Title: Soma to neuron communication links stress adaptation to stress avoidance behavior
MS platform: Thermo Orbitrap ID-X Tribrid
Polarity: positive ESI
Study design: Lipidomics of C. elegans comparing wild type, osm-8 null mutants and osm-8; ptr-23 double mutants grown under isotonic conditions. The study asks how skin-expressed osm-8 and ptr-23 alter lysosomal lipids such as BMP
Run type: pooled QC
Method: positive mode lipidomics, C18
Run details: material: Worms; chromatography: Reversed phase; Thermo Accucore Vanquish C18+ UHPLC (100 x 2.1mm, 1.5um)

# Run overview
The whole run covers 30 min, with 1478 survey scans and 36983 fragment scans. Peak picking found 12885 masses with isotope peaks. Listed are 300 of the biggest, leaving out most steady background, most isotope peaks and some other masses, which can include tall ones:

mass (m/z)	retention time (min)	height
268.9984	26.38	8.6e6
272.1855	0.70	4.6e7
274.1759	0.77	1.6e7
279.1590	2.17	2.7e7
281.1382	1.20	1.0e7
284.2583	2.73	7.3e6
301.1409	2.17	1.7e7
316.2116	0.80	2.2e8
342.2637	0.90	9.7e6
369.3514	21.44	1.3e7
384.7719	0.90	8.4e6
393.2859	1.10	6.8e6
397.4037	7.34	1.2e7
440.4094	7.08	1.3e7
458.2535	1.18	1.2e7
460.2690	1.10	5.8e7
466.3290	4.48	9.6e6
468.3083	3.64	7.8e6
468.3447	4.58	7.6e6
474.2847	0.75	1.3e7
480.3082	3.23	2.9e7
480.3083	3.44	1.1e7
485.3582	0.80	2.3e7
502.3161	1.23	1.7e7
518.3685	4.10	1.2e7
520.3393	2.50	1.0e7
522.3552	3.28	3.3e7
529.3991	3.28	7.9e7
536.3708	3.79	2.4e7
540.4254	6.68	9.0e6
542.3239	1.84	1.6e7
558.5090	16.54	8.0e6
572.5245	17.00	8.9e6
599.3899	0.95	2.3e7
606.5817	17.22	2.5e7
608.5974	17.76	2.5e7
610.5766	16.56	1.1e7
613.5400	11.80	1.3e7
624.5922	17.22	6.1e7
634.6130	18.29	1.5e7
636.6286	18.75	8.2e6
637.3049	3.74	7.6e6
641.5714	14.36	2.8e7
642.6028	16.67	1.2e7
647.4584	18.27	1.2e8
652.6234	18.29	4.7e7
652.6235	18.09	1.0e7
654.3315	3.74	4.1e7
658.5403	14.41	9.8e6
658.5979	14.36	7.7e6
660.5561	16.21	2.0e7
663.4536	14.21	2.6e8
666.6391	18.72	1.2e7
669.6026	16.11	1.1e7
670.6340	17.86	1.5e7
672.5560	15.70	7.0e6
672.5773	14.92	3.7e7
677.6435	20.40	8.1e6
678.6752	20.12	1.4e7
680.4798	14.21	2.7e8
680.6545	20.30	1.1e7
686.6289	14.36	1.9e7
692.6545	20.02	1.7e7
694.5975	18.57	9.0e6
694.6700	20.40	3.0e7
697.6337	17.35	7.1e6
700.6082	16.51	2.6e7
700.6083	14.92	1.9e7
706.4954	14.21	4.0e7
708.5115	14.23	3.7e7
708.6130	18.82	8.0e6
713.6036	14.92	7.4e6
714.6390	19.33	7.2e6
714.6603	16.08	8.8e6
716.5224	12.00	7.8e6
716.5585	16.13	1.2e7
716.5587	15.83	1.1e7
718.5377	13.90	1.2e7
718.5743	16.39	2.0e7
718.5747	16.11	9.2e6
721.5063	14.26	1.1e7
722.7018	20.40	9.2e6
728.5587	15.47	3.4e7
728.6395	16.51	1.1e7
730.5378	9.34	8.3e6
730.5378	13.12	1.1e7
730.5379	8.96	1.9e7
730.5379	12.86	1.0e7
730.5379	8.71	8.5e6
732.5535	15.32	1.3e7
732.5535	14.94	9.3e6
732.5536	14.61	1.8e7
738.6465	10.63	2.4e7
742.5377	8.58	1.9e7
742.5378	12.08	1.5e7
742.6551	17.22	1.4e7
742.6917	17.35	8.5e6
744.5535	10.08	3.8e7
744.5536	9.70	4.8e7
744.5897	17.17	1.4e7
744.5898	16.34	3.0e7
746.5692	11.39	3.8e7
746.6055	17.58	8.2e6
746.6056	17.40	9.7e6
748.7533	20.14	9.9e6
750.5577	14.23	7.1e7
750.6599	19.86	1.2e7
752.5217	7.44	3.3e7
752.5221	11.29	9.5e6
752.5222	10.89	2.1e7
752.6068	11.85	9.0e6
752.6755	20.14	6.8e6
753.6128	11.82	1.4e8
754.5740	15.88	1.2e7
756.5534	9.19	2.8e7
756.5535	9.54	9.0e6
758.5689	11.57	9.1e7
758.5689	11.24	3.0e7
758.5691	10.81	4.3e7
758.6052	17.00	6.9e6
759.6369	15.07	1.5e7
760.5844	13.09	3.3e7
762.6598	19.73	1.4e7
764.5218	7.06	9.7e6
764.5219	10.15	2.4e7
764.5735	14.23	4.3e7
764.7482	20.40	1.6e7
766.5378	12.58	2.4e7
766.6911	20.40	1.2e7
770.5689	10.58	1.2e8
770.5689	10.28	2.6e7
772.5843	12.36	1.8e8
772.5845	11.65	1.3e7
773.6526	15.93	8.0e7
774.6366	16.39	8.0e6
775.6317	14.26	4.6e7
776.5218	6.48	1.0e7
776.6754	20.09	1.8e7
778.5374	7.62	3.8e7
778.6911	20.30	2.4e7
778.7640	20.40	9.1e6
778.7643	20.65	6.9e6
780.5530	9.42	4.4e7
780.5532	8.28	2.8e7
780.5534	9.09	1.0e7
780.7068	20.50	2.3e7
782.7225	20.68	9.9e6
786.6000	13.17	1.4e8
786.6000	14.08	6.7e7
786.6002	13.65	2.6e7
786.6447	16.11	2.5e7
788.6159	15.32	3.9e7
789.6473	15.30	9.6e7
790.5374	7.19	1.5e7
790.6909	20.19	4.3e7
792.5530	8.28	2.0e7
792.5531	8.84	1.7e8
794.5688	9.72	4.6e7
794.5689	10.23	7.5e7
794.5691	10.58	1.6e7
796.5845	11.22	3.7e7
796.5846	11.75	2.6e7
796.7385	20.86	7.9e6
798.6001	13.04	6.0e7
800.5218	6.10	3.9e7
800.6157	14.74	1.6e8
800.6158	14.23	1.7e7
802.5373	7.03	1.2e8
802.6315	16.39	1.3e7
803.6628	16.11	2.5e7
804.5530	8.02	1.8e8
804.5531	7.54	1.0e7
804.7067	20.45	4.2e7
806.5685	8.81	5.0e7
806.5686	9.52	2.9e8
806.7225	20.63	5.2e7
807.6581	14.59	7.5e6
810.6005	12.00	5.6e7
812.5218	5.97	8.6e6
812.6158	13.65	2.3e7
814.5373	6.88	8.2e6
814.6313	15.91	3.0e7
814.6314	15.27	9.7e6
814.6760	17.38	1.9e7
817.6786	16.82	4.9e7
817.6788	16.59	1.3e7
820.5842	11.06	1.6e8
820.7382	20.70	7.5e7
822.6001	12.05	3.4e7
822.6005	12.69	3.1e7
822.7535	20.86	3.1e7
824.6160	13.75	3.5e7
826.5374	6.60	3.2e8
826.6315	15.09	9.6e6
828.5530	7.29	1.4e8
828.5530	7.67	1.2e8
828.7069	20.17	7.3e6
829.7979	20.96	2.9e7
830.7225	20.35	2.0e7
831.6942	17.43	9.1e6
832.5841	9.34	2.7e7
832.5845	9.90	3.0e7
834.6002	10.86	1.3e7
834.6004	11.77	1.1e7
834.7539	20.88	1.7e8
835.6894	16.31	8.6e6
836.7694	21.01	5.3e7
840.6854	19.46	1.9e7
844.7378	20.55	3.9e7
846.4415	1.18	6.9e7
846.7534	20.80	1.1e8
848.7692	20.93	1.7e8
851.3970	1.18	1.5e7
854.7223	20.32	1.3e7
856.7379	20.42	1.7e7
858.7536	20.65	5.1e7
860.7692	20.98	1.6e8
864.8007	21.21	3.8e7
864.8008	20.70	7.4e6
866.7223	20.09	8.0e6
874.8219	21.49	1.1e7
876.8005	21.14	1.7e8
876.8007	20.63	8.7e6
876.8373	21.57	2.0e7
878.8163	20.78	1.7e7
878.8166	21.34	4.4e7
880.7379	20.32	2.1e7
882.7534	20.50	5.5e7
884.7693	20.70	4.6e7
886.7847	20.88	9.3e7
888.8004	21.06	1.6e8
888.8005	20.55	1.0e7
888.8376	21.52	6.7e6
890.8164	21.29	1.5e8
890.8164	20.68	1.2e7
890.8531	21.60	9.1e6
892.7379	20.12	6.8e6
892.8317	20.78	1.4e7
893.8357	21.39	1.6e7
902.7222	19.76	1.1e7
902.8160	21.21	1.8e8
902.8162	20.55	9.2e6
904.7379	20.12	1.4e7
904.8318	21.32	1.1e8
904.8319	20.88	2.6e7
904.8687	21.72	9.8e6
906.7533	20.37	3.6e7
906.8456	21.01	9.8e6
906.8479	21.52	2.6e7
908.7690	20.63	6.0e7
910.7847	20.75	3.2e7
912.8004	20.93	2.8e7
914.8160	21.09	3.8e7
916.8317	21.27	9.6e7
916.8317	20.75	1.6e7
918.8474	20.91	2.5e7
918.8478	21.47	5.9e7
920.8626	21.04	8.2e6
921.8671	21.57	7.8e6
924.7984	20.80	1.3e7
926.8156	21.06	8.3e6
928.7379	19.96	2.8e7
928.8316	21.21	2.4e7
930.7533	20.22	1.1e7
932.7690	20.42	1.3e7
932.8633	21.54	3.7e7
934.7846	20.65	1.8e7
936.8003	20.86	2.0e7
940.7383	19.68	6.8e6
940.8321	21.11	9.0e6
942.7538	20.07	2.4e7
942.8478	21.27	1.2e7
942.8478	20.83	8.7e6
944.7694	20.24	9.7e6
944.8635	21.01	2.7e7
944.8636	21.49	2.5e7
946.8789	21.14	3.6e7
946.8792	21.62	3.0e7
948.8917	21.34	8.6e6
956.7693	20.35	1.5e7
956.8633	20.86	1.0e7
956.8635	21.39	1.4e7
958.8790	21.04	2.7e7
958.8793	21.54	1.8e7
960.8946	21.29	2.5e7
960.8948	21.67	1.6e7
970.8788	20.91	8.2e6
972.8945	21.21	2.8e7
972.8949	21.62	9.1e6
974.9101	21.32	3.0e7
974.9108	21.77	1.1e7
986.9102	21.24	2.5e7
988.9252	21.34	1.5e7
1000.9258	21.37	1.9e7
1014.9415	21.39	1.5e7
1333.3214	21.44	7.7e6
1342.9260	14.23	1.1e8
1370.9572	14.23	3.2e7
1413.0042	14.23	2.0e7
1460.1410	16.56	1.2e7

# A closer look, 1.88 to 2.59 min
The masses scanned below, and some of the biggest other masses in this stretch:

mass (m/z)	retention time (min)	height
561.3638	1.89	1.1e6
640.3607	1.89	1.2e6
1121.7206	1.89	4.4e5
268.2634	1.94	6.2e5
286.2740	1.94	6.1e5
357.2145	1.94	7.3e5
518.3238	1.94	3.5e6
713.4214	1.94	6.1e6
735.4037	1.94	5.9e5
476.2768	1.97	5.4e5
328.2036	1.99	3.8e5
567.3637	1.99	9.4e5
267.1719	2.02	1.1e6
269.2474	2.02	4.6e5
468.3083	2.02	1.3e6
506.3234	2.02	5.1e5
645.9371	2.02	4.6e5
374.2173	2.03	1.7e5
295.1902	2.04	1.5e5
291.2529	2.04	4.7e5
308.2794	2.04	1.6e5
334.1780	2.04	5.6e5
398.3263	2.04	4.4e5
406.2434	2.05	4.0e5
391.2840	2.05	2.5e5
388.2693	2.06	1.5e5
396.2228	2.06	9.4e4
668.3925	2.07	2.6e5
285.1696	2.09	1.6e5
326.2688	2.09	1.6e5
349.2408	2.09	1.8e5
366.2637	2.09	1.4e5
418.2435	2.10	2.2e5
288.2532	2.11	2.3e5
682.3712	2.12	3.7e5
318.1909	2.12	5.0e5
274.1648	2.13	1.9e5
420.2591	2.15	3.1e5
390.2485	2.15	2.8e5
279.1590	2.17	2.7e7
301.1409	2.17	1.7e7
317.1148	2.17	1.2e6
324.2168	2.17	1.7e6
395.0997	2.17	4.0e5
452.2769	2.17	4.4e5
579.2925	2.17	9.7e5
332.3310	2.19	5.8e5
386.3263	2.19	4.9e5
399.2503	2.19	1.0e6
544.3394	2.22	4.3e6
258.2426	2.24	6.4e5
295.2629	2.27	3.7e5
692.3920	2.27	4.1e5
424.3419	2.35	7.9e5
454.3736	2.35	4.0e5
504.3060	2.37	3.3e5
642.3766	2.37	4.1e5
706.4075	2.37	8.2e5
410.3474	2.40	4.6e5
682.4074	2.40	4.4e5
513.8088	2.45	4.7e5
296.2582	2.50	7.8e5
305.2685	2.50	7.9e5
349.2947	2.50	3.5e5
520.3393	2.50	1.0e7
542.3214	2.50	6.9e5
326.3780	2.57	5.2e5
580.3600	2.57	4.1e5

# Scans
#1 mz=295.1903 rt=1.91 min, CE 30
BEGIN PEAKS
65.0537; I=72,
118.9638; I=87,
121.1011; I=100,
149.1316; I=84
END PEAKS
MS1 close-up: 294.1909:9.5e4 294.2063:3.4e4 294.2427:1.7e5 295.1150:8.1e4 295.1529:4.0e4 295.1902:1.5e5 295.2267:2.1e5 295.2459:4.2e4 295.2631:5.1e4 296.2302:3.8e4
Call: Composition C17H27O4+; not identified further. (p = 0.91).
Fragment ions:
- 121.1011 C9H13+
- 149.1316 C11H17+
Chance of each structure for C17H26O4 [M+H]+:
- CC(C(=O)O)C(C)C(=O)OC1(C)C2CC3CC(C2)CC1C3: 0.18
- CC(=O)C(C)(CO)C(=O)OC1(C)C2CC3CC(C2)CC1C3: 0.04
- not listed: 0.78

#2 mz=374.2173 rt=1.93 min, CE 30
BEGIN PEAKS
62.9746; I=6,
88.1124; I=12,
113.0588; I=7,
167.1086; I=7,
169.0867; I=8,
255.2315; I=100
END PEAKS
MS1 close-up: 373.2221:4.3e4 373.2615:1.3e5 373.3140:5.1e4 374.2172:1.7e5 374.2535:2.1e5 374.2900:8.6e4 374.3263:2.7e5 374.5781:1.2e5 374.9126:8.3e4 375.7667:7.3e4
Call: Best ion formula, uncertain: C18H32NO7+. (p = 0.65) The spectrum may be mixed.
Fragment ions:
- 88.1124 C5H14N+
- 113.0588 C6H9O2+
- 255.2315 C16H31O2+

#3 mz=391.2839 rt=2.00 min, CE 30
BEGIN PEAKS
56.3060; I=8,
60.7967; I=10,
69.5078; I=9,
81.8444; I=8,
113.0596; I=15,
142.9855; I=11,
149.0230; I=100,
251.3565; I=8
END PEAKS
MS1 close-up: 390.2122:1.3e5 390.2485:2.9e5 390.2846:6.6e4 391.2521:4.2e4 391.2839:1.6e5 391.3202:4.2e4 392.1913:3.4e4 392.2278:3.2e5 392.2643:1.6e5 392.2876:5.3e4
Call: Best ion formula, uncertain: C24H39O4+. (p = 0.89). Class: Benzene and substituted derivatives. May be an in-source fragment.
Fragment ions:
- 113.0596 C6H9O2+
- 149.0230 C8H5O3+

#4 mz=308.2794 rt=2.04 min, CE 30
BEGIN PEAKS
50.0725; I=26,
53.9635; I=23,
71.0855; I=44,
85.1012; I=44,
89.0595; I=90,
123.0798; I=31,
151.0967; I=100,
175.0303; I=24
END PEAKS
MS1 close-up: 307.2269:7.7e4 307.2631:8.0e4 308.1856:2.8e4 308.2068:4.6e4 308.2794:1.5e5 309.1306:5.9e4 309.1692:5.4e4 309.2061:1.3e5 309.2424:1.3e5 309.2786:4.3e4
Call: C16H38NO4+; most likely C16H34O4 as [M+NH4]+. No structure assigned. (p = 0.95). Class: Organooxygen compounds.
Fragment ions:
- 71.0855 C5H11+
- 85.1012 C6H13+
- 123.0798 C8H11O+
- 151.0967 C6H15O4+
Chance of each structure for C16H34O4 [M+NH4]+:
- 2-[2-(2-decoxyethoxy)ethoxy]ethanol, CCCCCCCCCCOCCOCCOCCO: 0.17
- 2-[2-(2-decan-2-yloxyethoxy)ethoxy]ethanol, CCCCCCCCC(C)OCCOCCOCCO: 0.13
- 2-[2-(2-decan-3-yloxyethoxy)ethoxy]ethanol, CCCCCCCC(CC)OCCOCCOCCO: 0.04
- not listed: 0.66

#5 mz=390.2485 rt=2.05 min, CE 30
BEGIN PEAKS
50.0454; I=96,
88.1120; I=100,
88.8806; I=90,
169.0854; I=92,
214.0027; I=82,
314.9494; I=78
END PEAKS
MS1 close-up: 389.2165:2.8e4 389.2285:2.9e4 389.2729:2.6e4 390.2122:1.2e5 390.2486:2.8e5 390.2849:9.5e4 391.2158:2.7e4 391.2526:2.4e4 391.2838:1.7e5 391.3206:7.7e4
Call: Best ion formula, uncertain: C19H36NO7+. This scan alone may not settle the call. Much of the strong signal is not assigned to this ion.

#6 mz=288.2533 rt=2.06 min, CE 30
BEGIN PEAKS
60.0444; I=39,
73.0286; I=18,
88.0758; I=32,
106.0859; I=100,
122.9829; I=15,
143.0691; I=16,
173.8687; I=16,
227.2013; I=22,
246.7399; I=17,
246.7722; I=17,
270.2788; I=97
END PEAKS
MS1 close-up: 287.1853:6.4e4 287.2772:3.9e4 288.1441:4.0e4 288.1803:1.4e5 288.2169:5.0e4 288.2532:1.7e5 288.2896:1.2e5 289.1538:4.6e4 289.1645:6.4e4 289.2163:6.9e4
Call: [M+H]+ of C16H33NO3; a weak lead is Lauryl diethanolamide, CCCCCCCCCCCC(=O)N(CCO)CCO or something close to it. This scan alone may not settle the call. (p = 0.58) The spectrum may be mixed.
Fragment ions:
- 60.0444 C2H6NO+
- 73.0286 C3H5O2+
- 88.0758 C4H10NO+
- 106.0859 C4H12NO2+
- 143.0691 C7H11O3+
Chance of each structure for C16H33NO3 [M+H]+:
- Lauryl diethanolamide, CCCCCCCCCCCC(=O)N(CCO)CCO: 0.29
- not listed: 0.71

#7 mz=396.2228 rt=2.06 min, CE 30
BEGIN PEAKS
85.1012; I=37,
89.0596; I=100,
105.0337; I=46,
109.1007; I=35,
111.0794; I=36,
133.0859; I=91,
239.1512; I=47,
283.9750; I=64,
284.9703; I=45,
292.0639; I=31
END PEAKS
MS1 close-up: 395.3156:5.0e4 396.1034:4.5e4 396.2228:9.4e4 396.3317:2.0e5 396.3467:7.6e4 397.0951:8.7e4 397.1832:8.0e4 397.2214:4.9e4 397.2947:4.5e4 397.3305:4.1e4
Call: Composition C17H34NO9+; not identified further. This ion alone may not settle the call. (p = 0.93).
Fragment ions:
- 85.1012 C6H13+
- 89.0596 C4H9O2+
- 105.0337 C7H5O+
- 109.1007 C8H13+
- 111.0794 C7H11O+
- 133.0859 C6H13O3+

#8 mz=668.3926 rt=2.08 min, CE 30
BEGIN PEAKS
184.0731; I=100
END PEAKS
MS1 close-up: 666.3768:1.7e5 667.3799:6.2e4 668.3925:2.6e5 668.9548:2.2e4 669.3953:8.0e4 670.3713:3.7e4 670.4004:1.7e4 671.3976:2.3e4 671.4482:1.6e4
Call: Formula candidates: C30H64NNaO9PS+, score 0.13. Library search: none.

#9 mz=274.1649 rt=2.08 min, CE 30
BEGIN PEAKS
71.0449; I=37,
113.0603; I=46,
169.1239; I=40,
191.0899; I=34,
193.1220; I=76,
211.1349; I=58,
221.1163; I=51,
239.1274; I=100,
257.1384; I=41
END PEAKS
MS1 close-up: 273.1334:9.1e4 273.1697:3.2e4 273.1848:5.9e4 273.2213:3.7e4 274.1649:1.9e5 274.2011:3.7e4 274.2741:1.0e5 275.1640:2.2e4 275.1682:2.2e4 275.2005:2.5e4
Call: C13H24NO5+; most likely C13H20O5 as [M+NH4]+. No structure assigned. (p = 0.97).
Fragment ions:
- 113.0603 C6H9O2+
- 193.1220 C12H17O2+
- 221.1163 C13H17O3+ loss of 2 H2O + NH3
- 239.1274 C13H19O4+ loss of H2O + NH3
- 257.1384 C13H21O5+ loss of NH3

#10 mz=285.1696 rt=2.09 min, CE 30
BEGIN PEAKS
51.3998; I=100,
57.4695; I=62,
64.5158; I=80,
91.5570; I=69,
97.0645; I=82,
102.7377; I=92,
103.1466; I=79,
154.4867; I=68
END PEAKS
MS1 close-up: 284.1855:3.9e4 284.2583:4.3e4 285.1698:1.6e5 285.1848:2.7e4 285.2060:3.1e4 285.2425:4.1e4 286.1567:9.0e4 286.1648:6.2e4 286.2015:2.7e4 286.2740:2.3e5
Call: Best ion formula, uncertain: C15H25O5+. This scan alone may not settle the call. Much of the strong signal is not assigned to this ion.

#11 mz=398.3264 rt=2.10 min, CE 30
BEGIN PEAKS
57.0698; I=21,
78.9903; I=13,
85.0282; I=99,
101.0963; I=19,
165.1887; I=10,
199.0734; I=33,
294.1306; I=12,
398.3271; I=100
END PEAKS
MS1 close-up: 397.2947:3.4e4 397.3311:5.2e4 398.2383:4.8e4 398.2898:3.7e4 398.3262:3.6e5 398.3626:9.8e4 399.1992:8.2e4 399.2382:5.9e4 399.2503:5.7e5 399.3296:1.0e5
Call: Best ion formula, uncertain: C23H44NO4+. This scan alone may not settle the call. (p = 0.73).
Fragment ions:
- 57.0698 C4H9+
- 85.0282 C4H5O2+
- 101.0963 C6H13O+
- 398.3271 precursor

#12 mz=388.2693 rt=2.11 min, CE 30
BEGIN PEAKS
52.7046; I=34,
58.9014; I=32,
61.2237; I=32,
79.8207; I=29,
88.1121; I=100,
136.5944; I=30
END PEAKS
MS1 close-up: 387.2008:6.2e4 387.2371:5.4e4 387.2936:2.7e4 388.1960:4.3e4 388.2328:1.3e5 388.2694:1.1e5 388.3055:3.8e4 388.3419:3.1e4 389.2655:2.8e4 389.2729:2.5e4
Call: Best ion formula, uncertain: C20H38NO6+. This scan alone may not settle the call. Much of the strong signal is not assigned to this ion. The spectrum may be mixed.

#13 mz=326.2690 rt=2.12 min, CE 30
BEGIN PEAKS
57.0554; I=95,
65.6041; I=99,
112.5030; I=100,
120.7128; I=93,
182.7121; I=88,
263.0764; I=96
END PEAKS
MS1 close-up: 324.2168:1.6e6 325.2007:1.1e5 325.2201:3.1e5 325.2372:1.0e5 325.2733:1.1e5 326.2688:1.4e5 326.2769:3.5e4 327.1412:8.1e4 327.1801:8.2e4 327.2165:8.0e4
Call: Composition C19H36NO3+; not identified further. This scan alone may not settle the call. Much of the strong signal is not assigned to this ion.

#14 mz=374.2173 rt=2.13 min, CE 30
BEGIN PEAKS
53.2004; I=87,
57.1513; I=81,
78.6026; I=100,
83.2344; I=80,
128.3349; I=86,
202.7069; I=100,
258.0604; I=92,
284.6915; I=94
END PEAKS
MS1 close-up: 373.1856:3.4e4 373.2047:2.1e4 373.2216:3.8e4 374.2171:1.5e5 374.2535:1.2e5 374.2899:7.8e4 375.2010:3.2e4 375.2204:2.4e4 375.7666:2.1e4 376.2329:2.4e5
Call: Best ion formula, uncertain: C18H32NO7+. This ion alone may not settle the call. Much of the strong signal is not assigned to this ion. The spectrum may be mixed.

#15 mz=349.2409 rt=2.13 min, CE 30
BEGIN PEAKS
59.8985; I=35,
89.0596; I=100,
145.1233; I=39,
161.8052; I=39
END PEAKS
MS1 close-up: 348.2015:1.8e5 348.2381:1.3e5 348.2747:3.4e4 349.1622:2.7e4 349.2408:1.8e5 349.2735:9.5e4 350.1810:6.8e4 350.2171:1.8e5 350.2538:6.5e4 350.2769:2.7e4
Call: Best ion formula, uncertain: C17H34NO6+. The selected precursor is its M+1 isotope peak.

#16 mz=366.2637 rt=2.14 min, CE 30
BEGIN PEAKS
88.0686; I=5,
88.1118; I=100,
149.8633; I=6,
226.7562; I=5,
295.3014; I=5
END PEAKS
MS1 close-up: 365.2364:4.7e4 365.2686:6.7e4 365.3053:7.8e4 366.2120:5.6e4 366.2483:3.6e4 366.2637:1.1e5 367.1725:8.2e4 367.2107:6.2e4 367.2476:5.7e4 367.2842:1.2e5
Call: Best ion formula, uncertain: C21H36NO4+. This scan alone may not settle the call. (p = 0.88) The spectrum may be mixed.
Fragment ions:
- 88.1118 C5H14N+

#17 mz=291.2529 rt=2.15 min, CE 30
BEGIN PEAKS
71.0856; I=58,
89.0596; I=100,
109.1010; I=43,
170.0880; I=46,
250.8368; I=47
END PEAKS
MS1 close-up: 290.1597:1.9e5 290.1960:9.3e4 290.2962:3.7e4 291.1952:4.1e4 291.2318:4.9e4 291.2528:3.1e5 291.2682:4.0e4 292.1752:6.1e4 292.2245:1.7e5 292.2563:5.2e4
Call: Comes out with scan 4, and the two masses fit one molecule, C16H34O4, as [M+NH4]+ there and [M+H]+ here. That would make the ion C16H35O4+.
Fragment ions:
- 71.0856 C5H11+
- 109.1010 C8H13+
Chance of each structure for C16H34O4 [M+H]+:
- 2-[2-(2-decoxyethoxy)ethoxy]ethanol, CCCCCCCCCCOCCOCCOCCO: 0.09
- 1-[2-(2-hydroxyethoxy)ethoxy]dodecan-2-ol, CCCCCCCCCCC(O)COCCOCCO: 0.04
- Luperox 101, CC(C)(C)OOC(C)(C)CCC(C)(C)OOC(C)(C)C: 0.04
- not listed: 0.83

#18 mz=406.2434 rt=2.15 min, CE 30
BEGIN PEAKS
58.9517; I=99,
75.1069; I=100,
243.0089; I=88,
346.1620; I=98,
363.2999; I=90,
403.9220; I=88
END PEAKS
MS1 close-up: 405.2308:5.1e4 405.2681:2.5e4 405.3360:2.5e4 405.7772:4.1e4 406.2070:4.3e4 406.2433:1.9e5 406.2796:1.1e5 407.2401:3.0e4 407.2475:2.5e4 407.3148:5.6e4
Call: Best ion formula, uncertain: C19H36NO8+. This scan alone may not settle the call. Much of the strong signal is not assigned to this ion. The spectrum may be mixed.

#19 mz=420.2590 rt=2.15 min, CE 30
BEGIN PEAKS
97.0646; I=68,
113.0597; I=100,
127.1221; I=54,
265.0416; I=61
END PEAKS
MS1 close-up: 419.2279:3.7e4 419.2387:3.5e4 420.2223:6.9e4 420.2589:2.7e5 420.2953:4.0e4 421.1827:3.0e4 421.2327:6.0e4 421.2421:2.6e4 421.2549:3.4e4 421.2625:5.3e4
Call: Best ion formula, uncertain: C20H38NO8+. This scan alone may not settle the call. (p = 0.77).
Fragment ions:
- 97.0646 C6H9O+
- 113.0597 C6H9O2+

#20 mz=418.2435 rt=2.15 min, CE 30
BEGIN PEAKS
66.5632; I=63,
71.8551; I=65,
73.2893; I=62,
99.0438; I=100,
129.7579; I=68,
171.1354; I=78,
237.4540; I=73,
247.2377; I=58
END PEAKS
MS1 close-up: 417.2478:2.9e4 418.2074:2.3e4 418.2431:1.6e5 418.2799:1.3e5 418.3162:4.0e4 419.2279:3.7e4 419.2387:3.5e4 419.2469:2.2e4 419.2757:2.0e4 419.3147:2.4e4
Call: Best ion formula, uncertain: C20H36NO8+. This scan alone may not settle the call. Much of the strong signal is not assigned to this ion. The spectrum may be mixed.

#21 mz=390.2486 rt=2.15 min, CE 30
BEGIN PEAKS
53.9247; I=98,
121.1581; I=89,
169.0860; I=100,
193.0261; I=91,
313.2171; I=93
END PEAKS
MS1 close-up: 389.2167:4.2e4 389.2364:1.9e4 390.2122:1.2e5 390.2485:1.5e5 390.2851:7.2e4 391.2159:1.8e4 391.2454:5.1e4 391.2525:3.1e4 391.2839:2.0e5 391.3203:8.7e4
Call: Best ion formula, uncertain: C19H36NO7+. This scan alone may not settle the call. Much of the strong signal is not assigned to this ion. The spectrum may be mixed.

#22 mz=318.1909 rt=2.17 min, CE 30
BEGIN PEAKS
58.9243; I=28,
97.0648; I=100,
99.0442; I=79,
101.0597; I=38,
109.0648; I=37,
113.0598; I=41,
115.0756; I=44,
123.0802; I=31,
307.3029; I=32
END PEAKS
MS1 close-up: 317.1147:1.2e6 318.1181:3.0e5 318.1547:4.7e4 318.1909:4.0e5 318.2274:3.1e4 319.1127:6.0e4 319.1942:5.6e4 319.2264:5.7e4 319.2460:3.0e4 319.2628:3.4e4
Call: Best ion formula, uncertain: C15H28NO6+. (p = 0.87) The spectrum may be mixed.
Fragment ions:
- 97.0648 C6H9O+
- 99.0442 C5H7O2+
- 101.0597 C5H9O2+
- 109.0648 C7H9O+
- 113.0598 C6H9O2+
- 115.0756 C6H11O2+
- 123.0802 C8H11O+

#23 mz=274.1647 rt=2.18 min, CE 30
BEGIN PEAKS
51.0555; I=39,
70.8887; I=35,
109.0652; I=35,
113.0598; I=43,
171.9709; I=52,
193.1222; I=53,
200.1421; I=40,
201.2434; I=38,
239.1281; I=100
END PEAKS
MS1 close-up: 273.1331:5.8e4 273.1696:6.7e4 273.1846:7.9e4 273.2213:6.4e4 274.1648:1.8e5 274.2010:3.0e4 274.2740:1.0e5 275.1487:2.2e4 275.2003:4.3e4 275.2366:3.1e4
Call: Composition C13H24NO5+; not identified further. This scan alone may not settle the call. (p = 0.94).
Fragment ions:
- 109.0652 C7H9O+
- 113.0598 C6H9O2+
- 193.1222 C12H17O2+
- 239.1281 C13H19O4+ loss of H2O + NH3

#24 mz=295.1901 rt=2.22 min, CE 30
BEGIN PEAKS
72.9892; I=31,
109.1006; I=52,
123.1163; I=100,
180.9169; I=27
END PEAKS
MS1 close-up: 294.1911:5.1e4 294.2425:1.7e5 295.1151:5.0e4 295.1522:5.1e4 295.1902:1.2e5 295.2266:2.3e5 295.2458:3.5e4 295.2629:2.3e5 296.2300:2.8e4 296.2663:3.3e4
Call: Best ion formula, uncertain: C17H27O4+. (p = 0.84) The spectrum may be mixed.
Fragment ions:
- 109.1006 C8H13+
- 123.1163 C9H15+

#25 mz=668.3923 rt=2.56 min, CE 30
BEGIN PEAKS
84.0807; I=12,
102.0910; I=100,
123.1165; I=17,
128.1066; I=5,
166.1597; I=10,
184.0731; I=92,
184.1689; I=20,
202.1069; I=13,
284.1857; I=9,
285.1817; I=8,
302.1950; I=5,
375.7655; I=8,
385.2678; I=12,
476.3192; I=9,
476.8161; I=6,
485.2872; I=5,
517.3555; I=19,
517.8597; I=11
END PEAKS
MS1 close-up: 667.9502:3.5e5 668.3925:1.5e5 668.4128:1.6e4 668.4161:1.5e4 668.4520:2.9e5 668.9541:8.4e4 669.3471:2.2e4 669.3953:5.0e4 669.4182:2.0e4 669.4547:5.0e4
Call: Small ions: 123.1165 C9H15+, 102.0910 C5H12NO+, 84.0807 C5H10N+. No confident formula. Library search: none. The spectrum may be mixed.

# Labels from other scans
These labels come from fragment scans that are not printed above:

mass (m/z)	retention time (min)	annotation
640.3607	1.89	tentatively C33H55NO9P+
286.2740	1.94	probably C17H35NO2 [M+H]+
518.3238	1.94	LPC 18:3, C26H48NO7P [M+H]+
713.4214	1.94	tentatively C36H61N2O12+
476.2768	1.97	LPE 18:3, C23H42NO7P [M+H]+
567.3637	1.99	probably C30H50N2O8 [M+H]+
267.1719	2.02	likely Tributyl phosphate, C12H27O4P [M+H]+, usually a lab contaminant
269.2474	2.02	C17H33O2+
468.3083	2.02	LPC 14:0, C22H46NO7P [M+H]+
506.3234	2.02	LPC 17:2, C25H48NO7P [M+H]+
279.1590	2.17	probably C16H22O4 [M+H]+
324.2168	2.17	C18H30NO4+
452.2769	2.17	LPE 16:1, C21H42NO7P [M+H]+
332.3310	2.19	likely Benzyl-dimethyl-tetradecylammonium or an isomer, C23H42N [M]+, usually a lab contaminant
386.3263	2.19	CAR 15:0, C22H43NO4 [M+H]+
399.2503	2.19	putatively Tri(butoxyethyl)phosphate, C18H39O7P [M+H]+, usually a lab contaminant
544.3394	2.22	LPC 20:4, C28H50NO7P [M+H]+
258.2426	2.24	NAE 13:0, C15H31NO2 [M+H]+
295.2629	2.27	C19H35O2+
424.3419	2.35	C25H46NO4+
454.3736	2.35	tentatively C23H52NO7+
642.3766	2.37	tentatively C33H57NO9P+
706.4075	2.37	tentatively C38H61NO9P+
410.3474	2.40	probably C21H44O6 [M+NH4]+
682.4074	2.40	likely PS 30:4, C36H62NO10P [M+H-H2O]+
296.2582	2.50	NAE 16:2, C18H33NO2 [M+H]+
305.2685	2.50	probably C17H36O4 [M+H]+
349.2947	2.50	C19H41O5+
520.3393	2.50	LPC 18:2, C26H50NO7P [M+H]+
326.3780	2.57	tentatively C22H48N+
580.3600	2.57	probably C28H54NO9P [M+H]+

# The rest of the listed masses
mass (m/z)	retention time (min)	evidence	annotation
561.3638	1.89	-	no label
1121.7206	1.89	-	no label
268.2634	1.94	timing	probably [M+H-H2O]+ of the molecule that gives 286.2740 (C17H35NO2)
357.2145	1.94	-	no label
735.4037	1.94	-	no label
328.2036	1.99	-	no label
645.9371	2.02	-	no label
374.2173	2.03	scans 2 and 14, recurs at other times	tentatively C18H32NO7+ (the spectrum may be mixed) (perhaps background, or a peak's tail)
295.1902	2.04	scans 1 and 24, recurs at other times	C17H27O4+ (perhaps background, or a peak's tail)
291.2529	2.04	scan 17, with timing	probably [M+H]+ of the molecule that gives 308.2794 (C16H34O4)
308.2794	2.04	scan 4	probably C16H34O4 [M+NH4]+
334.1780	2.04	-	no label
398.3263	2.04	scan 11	tentatively C23H44NO4+
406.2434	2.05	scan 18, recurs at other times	tentatively C19H36NO8+ (the spectrum may be mixed) (perhaps background, or a peak's tail)
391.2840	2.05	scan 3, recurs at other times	tentatively C24H39O4+ (perhaps background, or a peak's tail)
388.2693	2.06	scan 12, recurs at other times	tentatively C20H38NO6+ (the spectrum may be mixed) (perhaps background, or a peak's tail)
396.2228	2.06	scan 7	probably C17H34NO9+
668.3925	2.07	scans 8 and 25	no label
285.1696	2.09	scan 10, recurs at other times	tentatively C15H25O5+ (the spectrum may be mixed) (perhaps background, or a peak's tail)
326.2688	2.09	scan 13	probably C19H36NO3+ (the spectrum may be mixed)
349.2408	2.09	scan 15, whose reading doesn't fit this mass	no label
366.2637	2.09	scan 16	tentatively C21H36NO4+ (the spectrum may be mixed)
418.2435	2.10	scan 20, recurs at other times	tentatively C20H36NO8+ (the spectrum may be mixed) (perhaps background, or a peak's tail)
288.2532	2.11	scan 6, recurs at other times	tentatively Lauryl diethanolamide or an isomer, C16H33NO3 [M+H]+ (the spectrum may be mixed), usually a lab contaminant (perhaps background, or a peak's tail)
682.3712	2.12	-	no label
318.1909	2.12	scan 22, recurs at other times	tentatively C15H28NO6+ (the spectrum may be mixed) (perhaps background, or a peak's tail)
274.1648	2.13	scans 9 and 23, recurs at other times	probably C13H20O5 [M+NH4]+ (perhaps background, or a peak's tail)
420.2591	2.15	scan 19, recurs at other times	tentatively C20H38NO8+ (perhaps background, or a peak's tail)
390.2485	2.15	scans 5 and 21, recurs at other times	tentatively C19H36NO7+ (the spectrum may be mixed) (perhaps background, or a peak's tail)
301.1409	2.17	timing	probably [M+Na]+ of the molecule that gives 279.1590 (C16H22O4)
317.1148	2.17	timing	probably [M+K]+ of the molecule that gives 279.1590 (C16H22O4)
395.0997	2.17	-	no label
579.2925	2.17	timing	probably [2M+Na]+ of the molecule that gives 279.1590 (C16H22O4)
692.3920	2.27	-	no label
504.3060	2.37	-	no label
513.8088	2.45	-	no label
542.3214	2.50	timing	probably [M+Na]+ of the molecule that gives 520.3393 (LPC 18:2)

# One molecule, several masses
- At 1.94 min, 2 masses probably come from one molecule, C17H35NO2: 286.2740 [M+H]+ and 268.2634 [M+H-H2O]+.
- At 2.04 min, 2 masses probably come from one molecule, C16H34O4: 308.2794 [M+NH4]+ and 291.2529 [M+H]+.
- At 2.17 min, 4 masses probably come from one molecule, C16H22O4: 279.1590 [M+H]+, 301.1409 [M+Na]+, 317.1148 [M+K]+ and 579.2925 [2M+Na]+.
- At 2.50 min, 2 masses probably come from one molecule, LPC 18:2 (C26H50NO7P): 520.3393 [M+H]+ and 542.3214 [M+Na]+.